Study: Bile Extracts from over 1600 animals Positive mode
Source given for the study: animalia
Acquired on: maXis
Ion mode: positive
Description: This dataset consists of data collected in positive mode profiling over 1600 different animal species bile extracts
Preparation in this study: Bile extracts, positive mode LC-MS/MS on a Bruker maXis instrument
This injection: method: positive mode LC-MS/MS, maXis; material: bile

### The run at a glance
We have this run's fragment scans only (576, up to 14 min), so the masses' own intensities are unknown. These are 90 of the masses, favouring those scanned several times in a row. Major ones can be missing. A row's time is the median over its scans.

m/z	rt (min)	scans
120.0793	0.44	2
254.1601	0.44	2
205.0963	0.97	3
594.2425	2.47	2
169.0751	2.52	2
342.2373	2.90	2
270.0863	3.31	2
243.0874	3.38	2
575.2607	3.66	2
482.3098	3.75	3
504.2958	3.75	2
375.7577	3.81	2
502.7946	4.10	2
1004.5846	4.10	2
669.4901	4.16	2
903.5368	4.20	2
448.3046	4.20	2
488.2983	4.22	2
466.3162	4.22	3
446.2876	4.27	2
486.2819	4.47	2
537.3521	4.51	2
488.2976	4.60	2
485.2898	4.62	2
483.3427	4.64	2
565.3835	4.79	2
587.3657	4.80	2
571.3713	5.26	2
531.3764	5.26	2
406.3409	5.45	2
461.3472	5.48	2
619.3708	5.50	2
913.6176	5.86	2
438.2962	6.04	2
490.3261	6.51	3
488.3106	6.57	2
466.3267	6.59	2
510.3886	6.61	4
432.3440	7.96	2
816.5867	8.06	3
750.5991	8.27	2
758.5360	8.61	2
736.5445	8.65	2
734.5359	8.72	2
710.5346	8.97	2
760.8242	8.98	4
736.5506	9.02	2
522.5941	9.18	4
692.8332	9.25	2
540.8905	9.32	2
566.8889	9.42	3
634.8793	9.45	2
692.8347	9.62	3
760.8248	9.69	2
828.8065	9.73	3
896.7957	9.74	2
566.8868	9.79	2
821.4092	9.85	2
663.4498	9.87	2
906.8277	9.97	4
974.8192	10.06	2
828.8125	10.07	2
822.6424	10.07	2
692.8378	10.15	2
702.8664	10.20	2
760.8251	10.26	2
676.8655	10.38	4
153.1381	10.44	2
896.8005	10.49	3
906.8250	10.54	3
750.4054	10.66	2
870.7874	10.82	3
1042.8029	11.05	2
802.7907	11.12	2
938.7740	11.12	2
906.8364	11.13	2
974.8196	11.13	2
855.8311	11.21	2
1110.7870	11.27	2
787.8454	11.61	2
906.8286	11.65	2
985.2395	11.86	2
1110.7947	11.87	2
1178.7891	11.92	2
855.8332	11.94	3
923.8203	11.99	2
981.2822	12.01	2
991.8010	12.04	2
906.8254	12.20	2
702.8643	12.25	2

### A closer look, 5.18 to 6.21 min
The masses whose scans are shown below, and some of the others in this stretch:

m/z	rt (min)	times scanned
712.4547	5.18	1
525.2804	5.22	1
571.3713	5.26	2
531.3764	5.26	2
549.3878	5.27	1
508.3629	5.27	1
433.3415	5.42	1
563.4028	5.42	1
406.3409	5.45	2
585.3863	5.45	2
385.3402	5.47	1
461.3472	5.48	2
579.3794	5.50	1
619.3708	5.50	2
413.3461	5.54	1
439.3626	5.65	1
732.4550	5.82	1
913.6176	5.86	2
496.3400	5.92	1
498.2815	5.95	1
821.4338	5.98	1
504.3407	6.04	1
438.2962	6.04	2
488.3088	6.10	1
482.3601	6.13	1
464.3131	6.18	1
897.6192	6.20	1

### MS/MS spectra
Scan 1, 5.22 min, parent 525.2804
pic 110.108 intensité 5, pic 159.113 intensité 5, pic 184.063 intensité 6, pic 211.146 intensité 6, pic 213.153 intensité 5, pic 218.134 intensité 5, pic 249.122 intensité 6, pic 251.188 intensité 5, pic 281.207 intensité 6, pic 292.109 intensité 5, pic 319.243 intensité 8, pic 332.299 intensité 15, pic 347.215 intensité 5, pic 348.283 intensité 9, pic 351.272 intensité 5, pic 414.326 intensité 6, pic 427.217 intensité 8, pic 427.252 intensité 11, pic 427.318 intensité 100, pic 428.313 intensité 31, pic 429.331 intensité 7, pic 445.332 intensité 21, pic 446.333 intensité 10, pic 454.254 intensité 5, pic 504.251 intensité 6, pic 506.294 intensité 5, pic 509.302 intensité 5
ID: Likely formula C26H46O7S ([M+Na]+, ion C26H46NaO7S+). This scan alone may not settle the call. Confidence 0.80.
Peak formulas, by exact mass:
347.215 C19H32NaO4+
427.252 C23H39O5S+ (loss of C3H7NaO2)
427.318 C26H44NaO3+ (loss of H2O4S)
429.331 C26H46NaO3+ (loss of O4S)

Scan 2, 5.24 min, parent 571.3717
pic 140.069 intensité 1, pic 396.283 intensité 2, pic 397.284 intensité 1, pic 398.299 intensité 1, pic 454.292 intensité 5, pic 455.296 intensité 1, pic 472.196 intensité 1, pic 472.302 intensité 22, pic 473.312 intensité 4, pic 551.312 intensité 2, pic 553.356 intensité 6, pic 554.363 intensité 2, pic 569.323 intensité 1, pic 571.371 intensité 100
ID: Likely formula C31H52N2O6 ([M+Na]+, ion C31H52N2NaO6+). This scan alone may not settle the call. Confidence 0.82.
Structure candidates for C31H52N2O6 [M+Na]+, most likely first:
CC(C)C(NC(=O)CNC(=O)CCC(C)C1CCC2C3CCC4CC(O)CCC4(C)C3CC(O)C12C)C(=O)O (in silico): 0.10
CC(C)C(NC(=O)CNC(=O)CCC(C)C1CCC2C3C(O)CC4CC(O)CCC4(C)C3CCC12C)C(=O)O (in silico): 0.04
something else: 0.86
Peak formulas, by exact mass:
140.069 C7H10NO2+
396.283 C24H39NNaO2+
398.299 C24H41NNaO2+
553.356 C31H50N2NaO5+ (loss of H2O)
571.371 C31H52N2NaO6+ (precursor)

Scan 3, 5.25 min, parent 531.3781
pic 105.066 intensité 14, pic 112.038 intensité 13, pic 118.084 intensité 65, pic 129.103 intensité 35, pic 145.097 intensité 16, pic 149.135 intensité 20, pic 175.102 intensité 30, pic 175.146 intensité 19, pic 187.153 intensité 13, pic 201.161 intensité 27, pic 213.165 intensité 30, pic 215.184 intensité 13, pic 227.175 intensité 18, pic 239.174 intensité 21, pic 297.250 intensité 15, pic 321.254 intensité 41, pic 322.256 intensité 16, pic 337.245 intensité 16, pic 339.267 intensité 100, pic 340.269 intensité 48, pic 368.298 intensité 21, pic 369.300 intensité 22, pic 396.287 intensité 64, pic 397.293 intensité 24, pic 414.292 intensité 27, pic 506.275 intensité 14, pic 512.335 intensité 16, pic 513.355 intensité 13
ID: Ion formula C31H51N2O5+; adduct and structure open. Confidence 0.95.
Peak formulas, by exact mass:
105.066 C3H9N2O2+
112.038 C5H6NO2+
118.084 C5H12NO2+
129.103 C6H13N2O+
145.097 C6H13N2O2+
175.146 C13H19+
201.161 C15H21+
227.175 C12H23N2O2+
239.174 C13H23N2O2+
297.250 C17H33N2O2+
337.245 C19H33N2O3+
339.267 C24H35O+
369.300 C22H41O4+
396.287 C26H38NO2+
397.293 C23H41O5+

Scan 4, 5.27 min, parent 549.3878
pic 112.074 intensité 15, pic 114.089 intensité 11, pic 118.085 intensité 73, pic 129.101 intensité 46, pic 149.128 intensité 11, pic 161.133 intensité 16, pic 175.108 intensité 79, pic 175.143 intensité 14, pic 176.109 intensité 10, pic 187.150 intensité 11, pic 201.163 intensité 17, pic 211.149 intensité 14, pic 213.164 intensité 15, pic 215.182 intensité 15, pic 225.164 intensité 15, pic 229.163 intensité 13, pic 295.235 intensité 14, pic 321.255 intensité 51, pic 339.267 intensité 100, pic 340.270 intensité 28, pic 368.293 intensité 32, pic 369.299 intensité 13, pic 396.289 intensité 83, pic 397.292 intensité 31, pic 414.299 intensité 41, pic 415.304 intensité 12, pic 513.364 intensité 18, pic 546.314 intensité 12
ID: Elutes with scan 2, and the two masses fit one molecule, C31H52N2O6, as [M+Na]+ there and [M+H]+ here. So this ion is probably C31H53N2O6+.
Peak formulas, by exact mass:
112.074 C6H10NO+
149.128 C6H17N2O2+
161.133 C12H17+
175.108 C7H15N2O3+
175.143 C8H19N2O2+
201.163 C15H21+
211.149 C16H19+
213.164 C16H21+
225.164 C17H21+
295.235 C17H31N2O2+
321.255 C19H33N2O2+
339.267 C24H35O+
368.293 C25H38NO+
414.299 C26H40NO3+
513.364 C31H49N2O4+ (loss of 2 H2O)

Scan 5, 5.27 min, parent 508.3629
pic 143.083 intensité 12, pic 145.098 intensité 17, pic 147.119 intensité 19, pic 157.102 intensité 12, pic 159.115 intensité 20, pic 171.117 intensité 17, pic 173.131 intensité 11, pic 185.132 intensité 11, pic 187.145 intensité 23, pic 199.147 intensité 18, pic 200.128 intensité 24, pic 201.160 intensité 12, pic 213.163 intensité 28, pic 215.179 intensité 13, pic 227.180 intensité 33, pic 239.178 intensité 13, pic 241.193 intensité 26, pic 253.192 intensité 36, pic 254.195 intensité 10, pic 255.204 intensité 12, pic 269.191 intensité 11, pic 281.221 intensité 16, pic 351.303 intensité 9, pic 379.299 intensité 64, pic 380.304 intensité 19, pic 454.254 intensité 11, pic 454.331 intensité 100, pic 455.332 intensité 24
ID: Likely formula C29H49NO6 ([M+H]+, ion C29H50NO6+). Confidence 0.96.
Structure candidates for C29H49NO6 [M+H]+, most likely first:
CC(CCCC(C)C1CCC2C3C(O)CC4CC(O)CCC4(C)C3CC(O)C12C)C(=O)NCC(=O)O (in silico): 0.16
something else: 0.84
Peak formulas, by exact mass:
159.115 C12H15+
171.117 C13H15+
173.131 C13H17+
185.132 C14H17+
199.147 C15H19+
200.128 C10H18NO3+
213.163 C16H21+
215.179 C16H23+
227.180 C17H23+
239.178 C18H23+
241.193 C18H25+
253.192 C19H25+
269.191 C19H25O+
351.303 C26H39+
379.299 C27H39O+
454.331 C29H44NO3+ (loss of 3 H2O)

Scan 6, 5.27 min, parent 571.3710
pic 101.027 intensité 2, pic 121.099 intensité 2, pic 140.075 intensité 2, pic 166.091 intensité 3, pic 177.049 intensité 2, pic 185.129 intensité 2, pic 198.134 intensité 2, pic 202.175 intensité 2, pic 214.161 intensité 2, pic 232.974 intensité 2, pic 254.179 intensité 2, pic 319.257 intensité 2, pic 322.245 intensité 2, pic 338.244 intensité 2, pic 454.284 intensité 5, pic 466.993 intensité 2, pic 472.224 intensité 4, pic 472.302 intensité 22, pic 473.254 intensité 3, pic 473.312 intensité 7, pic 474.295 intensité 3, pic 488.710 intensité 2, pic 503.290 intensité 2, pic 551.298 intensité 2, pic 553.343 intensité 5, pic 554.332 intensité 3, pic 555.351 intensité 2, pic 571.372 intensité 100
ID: Likely formula C31H52N2O6 ([M+Na]+, ion C31H52N2NaO6+). This scan alone may not settle the call. Confidence 0.83.
Structure candidates for C31H52N2O6 [M+Na]+, most likely first:
CC(C)C(NC(=O)CNC(=O)CCC(C)C1CCC2C3CCC4CC(O)CCC4(C)C3CC(O)C12C)C(=O)O (in silico): 0.10
CC(C)C(NC(=O)CNC(=O)CCC(C)C1CCC2C3C(O)CC4CC(O)CCC4(C)C3CCC12C)C(=O)O (in silico): 0.04
something else: 0.86

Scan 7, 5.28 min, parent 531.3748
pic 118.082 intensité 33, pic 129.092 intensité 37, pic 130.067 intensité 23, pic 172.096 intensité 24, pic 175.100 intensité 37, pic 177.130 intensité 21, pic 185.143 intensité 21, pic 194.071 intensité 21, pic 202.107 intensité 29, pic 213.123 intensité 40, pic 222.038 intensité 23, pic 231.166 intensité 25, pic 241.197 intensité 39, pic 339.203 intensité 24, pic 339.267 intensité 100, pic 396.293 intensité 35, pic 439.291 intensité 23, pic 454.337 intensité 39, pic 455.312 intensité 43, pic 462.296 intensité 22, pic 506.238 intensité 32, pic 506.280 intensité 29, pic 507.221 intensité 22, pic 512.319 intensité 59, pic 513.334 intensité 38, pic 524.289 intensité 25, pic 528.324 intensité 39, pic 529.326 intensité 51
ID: Ion formula C31H51N2O5+; adduct and structure open. This scan alone may not settle the call.

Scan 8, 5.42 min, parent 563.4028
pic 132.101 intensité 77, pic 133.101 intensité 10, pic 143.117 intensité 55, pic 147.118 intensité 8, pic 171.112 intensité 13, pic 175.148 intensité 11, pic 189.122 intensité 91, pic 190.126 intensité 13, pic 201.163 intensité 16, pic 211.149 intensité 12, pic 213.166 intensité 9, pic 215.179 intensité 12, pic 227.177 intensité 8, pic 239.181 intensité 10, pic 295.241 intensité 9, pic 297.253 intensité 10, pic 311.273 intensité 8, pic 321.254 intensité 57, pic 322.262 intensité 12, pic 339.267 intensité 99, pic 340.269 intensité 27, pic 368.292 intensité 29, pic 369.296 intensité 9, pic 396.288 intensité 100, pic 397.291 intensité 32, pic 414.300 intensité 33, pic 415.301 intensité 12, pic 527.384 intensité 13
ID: Likely formula C32H54N2O6 ([M+H]+, ion C32H55N2O6+). Confidence 0.98. Likely class: Steroids and steroid derivatives.
Structure candidates for C32H54N2O6 [M+H]+, most likely first:
CCC(C)C(NC(=O)CNC(=O)CCC(C)C1CCC2C3CCC4CC(O)CCC4(C)C3CC(O)C12C)C(=O)O (in silico): 0.07
CC(C)CC(NC(=O)CNC(=O)CCC(C)C1CCC2C3CCC4CC(O)CCC4(C)C3CC(O)C12C)C(=O)O (in silico): 0.03
something else: 0.90
Peak formulas, by exact mass:
132.101 C6H14NO2+
133.101 C10H13+
143.117 C7H15N2O+
171.112 C8H15N2O2+
175.148 C13H19+
189.122 C8H17N2O3+
201.163 C15H21+
215.179 C16H23+
227.177 C17H23+
295.241 C22H31+
297.253 C17H33N2O2+
311.273 C23H35+
321.254 C19H33N2O2+
339.267 C24H35O+
368.292 C25H38NO+
414.300 C26H40NO3+
527.384 C32H51N2O4+ (loss of 2 H2O)

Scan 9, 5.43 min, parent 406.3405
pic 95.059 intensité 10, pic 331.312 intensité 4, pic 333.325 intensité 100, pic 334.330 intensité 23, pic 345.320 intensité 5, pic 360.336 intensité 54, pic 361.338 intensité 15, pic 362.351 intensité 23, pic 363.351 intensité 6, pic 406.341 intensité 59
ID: Likely formula C24H43N3O2 ([M+H]+, ion C24H44N3O2+). Confidence 0.99.
Peak formulas, by exact mass:
95.059 C5H7N2+
331.312 C22H39N2+ (loss of C2H5NO2)
333.325 C22H41N2+ (loss of C2H3NO2)
360.336 C23H42N3+ (loss of CH2O2)
362.351 C23H44N3+ (loss of CO2)
406.341 C24H44N3O2+ (precursor)

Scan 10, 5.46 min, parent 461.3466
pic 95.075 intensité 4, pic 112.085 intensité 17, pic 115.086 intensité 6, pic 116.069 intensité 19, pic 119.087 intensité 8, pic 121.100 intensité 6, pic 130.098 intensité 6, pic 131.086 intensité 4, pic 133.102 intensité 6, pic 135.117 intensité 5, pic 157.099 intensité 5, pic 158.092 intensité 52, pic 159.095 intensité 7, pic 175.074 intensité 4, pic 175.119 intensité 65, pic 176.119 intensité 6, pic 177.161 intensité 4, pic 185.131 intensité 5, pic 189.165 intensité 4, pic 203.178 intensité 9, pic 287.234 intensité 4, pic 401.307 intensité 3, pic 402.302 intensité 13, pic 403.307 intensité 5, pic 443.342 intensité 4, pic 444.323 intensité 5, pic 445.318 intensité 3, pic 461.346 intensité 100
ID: [M+H]+ of C26H44N4O3. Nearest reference: FA 20:4 amide of arginine; the fit is partial.
Peak formulas, by exact mass:
112.085 C5H10N3+
115.086 C5H11N2O+
116.069 C5H10NO2+
121.100 C9H13+
131.086 C10H11+
133.102 C10H13+
135.117 C10H15+
158.092 C6H12N3O2+
175.119 C6H15N4O2+
185.131 C14H17+
203.178 C15H23+
402.302 C25H40NO3+ (loss of CH5N3)
444.323 C26H42N3O3+ (loss of NH3)
461.346 C26H45N4O3+ (precursor)

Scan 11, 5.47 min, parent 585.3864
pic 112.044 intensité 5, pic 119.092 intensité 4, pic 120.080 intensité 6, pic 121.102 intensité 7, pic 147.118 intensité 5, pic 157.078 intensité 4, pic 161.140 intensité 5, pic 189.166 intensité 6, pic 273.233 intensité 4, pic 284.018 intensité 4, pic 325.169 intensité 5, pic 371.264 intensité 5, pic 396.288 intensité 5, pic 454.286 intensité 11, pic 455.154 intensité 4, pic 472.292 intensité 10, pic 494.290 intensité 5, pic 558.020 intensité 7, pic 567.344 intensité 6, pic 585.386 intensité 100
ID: Comes out with scan 8, and together they fit one molecule, C32H54N2O6, as [M+H]+ there and [M+Na]+ here. So this ion is probably C32H54N2NaO6+.
Peak formulas, by exact mass:
120.080 C8H10N+
121.102 C9H13+
273.233 C18H29N2+
325.169 C14H26N2NaO5+
371.264 C21H36N2NaO2+
585.386 C32H54N2NaO6+ (precursor)

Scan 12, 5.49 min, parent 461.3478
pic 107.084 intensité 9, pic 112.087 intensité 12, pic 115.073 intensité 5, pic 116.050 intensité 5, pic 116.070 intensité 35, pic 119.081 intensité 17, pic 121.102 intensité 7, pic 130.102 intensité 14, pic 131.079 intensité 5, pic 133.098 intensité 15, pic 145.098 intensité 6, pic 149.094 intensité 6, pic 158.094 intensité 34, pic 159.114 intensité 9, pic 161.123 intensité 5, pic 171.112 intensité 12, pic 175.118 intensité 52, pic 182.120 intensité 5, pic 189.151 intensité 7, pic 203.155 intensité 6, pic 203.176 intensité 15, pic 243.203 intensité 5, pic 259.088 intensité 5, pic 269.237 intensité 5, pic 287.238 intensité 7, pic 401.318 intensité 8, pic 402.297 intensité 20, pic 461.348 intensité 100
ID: Probably FA 20:4 amide of arginine, C26H44N4O3, as [M+H]+. Confidence 0.74.
Peak formulas, by exact mass:
107.084 C8H11+
112.087 C5H10N3+
116.050 C8H6N+
116.070 C5H10NO2+
119.081 C4H11N2O2+
121.102 C9H13+
133.098 C5H13N2O2+
158.094 C11H12N+
171.112 C8H15N2O2+
175.118 C6H15N4O2+
243.203 C13H27N2O2+
287.238 C20H31O+
401.318 C25H41N2O2+ (loss of CH4N2O)
402.297 C25H40NO3+ (loss of CH5N3)
461.348 C26H45N4O3+ (precursor)

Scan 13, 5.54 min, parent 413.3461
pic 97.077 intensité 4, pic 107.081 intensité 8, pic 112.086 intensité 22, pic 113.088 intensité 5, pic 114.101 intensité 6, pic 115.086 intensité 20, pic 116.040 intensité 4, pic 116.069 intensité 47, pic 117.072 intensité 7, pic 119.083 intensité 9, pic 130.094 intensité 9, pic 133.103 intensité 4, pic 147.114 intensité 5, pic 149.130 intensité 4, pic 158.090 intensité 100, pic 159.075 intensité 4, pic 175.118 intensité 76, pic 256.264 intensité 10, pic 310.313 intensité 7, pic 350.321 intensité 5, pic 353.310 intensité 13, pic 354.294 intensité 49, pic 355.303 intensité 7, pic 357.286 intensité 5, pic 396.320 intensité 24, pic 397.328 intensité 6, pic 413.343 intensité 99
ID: [M+H]+ of C22H44N4O3. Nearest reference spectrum C16:0 N-Acyl Arginine, CCCCCCCCCCCCCCCC(=O)NC(CCCN=C(N)N)C(=O)O; the fit is partial, so an isomer is as likely. Branching and double-bond position are not determined by this spectrum.
Peak formulas, by exact mass:
97.077 C5H9N2+
112.086 C5H10N3+
114.101 C5H12N3+
115.086 C5H11N2O+
116.069 C5H10NO2+
158.090 C6H12N3O2+
175.118 C6H15N4O2+
256.264 C16H34NO+
355.303 C19H39N4O2+ (loss of C3H6O)
396.320 C22H42N3O3+ (loss of NH3)
413.343 C22H45N4O3+ (precursor)

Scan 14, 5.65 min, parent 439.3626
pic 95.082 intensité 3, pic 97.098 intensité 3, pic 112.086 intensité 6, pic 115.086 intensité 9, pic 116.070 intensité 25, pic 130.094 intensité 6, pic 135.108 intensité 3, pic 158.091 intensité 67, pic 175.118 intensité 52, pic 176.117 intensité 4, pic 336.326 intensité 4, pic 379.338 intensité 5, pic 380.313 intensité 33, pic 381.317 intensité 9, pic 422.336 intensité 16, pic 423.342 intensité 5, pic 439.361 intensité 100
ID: Likely formula C24H46N4O3 ([M+H]+, ion C24H47N4O3+). Confidence 0.98.
Peak formulas, by exact mass:
112.086 C5H10N3+
115.086 C5H11N2O+
116.070 C5H10NO2+
158.091 C6H12N3O2+
175.118 C6H15N4O2+
176.117 C10H14N3+
336.326 C22H42NO+
379.338 C22H43N4O+ (loss of C2H4O2)
380.313 C23H42NO3+ (loss of CH5N3)
422.336 C24H44N3O3+ (loss of NH3)
439.361 C24H47N4O3+ (precursor)

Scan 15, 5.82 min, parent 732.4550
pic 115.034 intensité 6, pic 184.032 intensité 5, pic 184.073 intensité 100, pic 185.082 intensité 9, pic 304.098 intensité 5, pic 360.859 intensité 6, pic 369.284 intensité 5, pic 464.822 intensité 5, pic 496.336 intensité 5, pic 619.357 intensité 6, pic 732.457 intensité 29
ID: The ion is best explained as C41H67NO8P+.
Peak formulas, by exact mass:
184.073 C5H15NO4P+
304.098 C19H14NO3+
732.457 C41H67NO8P+ (precursor)

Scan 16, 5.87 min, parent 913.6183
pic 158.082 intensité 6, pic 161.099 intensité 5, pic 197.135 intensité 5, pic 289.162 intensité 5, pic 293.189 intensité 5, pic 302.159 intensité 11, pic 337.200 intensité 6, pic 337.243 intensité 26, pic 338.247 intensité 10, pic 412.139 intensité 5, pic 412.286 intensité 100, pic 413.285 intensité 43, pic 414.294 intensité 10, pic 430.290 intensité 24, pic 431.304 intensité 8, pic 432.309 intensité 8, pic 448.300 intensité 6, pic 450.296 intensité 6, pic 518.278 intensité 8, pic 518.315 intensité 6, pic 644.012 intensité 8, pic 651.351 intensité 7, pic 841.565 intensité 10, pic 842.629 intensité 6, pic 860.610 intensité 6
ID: Tentatively CC(CCC(=O)NCC(=O)OC1CCC2(C)C(C1)CC(O)C1C2CC(O)C2(C)C(C(C)CCC(=O)NCC(=O)O)CCC12)C1CCC2C3C(O)CC4CC(O)CCC4(C)C3CC(O)C12C (C52H84N2O11, [M+H]+). This scan alone may not settle the call. Confidence 0.58.
Structure candidates for C52H84N2O11 [M+H]+, most likely first:
CC(CCC(=O)NCC(=O)OC1CCC2(C)C(C1)CC(O)C1C2CC(O)C2(C)C(C(C)CCC(=O)NCC(=O)O)CCC12)C1CCC2C3C(O)CC4CC(O)CCC4(C)C3CC(O)C12C: 0.58
something else: 0.42
Peak formulas, by exact mass:
289.162 C14H25O6+
293.189 C21H25O+
302.159 C14H24NO6+
337.200 C19H29O5+
412.139 C22H22NO7+
431.304 C29H39N2O+
432.309 C26H42NO4+
450.296 C29H40NO3+
651.351 C33H51N2O11+
841.565 C52H77N2O7+

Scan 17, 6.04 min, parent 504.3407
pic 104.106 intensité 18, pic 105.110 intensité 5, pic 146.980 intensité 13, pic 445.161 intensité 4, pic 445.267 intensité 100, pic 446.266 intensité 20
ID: Ion formula probably C24H52NNaO6P+. Confidence 0.62.
Peak formulas, by exact mass:
104.106 C5H14NO+
146.980 C2H5NaO4P+
445.267 C21H43NaO6P+ (loss of C3H9N)
446.266 C20H42NNaO6P+ (loss of C4H10)

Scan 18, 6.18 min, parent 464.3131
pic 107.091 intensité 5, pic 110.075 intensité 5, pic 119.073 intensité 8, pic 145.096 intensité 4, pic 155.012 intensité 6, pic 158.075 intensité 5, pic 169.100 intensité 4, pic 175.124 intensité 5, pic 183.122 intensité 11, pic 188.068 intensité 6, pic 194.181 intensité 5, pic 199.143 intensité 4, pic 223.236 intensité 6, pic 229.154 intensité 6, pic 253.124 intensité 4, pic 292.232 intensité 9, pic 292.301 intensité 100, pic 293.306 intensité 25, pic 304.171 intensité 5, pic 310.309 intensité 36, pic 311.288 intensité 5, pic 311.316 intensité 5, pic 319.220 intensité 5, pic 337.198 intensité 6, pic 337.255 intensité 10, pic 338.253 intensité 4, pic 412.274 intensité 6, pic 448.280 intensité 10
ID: Ion formula C23H47NO6P+; adduct and structure open. Confidence 0.93. Likely class: Glycerophospholipids.
Peak formulas, by exact mass:
169.100 C13H13+
292.301 C20H38N+
310.309 C20H40NO+
448.280 C22H43NO6P+ (loss of CH4)

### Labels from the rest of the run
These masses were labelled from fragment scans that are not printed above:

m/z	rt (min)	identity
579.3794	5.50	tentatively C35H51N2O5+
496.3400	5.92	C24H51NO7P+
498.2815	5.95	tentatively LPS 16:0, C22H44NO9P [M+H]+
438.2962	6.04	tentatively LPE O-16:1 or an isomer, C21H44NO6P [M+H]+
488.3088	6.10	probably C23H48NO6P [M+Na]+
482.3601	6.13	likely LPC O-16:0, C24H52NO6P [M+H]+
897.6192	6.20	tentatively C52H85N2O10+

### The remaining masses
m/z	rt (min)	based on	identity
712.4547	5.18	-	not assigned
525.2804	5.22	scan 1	probably C26H46O7S [M+Na]+
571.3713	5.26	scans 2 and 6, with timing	probably [M+Na]+ of the molecule that gives 549.3878 (C31H52N2O6)
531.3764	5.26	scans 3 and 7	C31H51N2O5+
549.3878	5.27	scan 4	probably C31H52N2O6 [M+H]+
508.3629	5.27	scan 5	probably C29H49NO6 [M+H]+
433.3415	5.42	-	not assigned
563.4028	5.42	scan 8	probably C32H54N2O6 [M+H]+
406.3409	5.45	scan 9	probably C24H43N3O2 [M+H]+
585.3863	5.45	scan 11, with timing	probably [M+Na]+ of the molecule that gives 563.4028 (C32H54N2O6)
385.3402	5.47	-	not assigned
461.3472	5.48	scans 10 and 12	likely FA 20:4 amide of arginine, C26H44N4O3 [M+H]+
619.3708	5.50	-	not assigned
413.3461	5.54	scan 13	tentatively C16:0 N-Acyl Arginine or an isomer, C22H44N4O3 [M+H]+
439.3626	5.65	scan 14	probably C24H46N4O3 [M+H]+
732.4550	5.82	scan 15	C41H67NO8P+
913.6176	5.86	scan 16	tentatively CC(CCC(=O)NCC(=O)OC1CCC2(C)C(C1)CC(O)C1C2CC(O)C2(C)C(C(C)CCC(=O)NCC(=O)O)CCC12)C1CCC2C3C(O)CC4CC(O)CCC4(C)C3CC(O)C12C, C52H84N2O11 [M+H]+
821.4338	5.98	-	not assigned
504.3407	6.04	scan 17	tentatively C24H52NNaO6P+
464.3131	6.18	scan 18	C23H47NO6P+

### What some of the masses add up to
- At 5.27 min, 2 masses probably come from one molecule, C31H52N2O6: 549.3878 [M+H]+ and 571.3713 [M+Na]+.
- At 5.42 min, 2 masses probably come from one molecule, C32H54N2O6: 563.4028 [M+H]+ and 585.3863 [M+Na]+.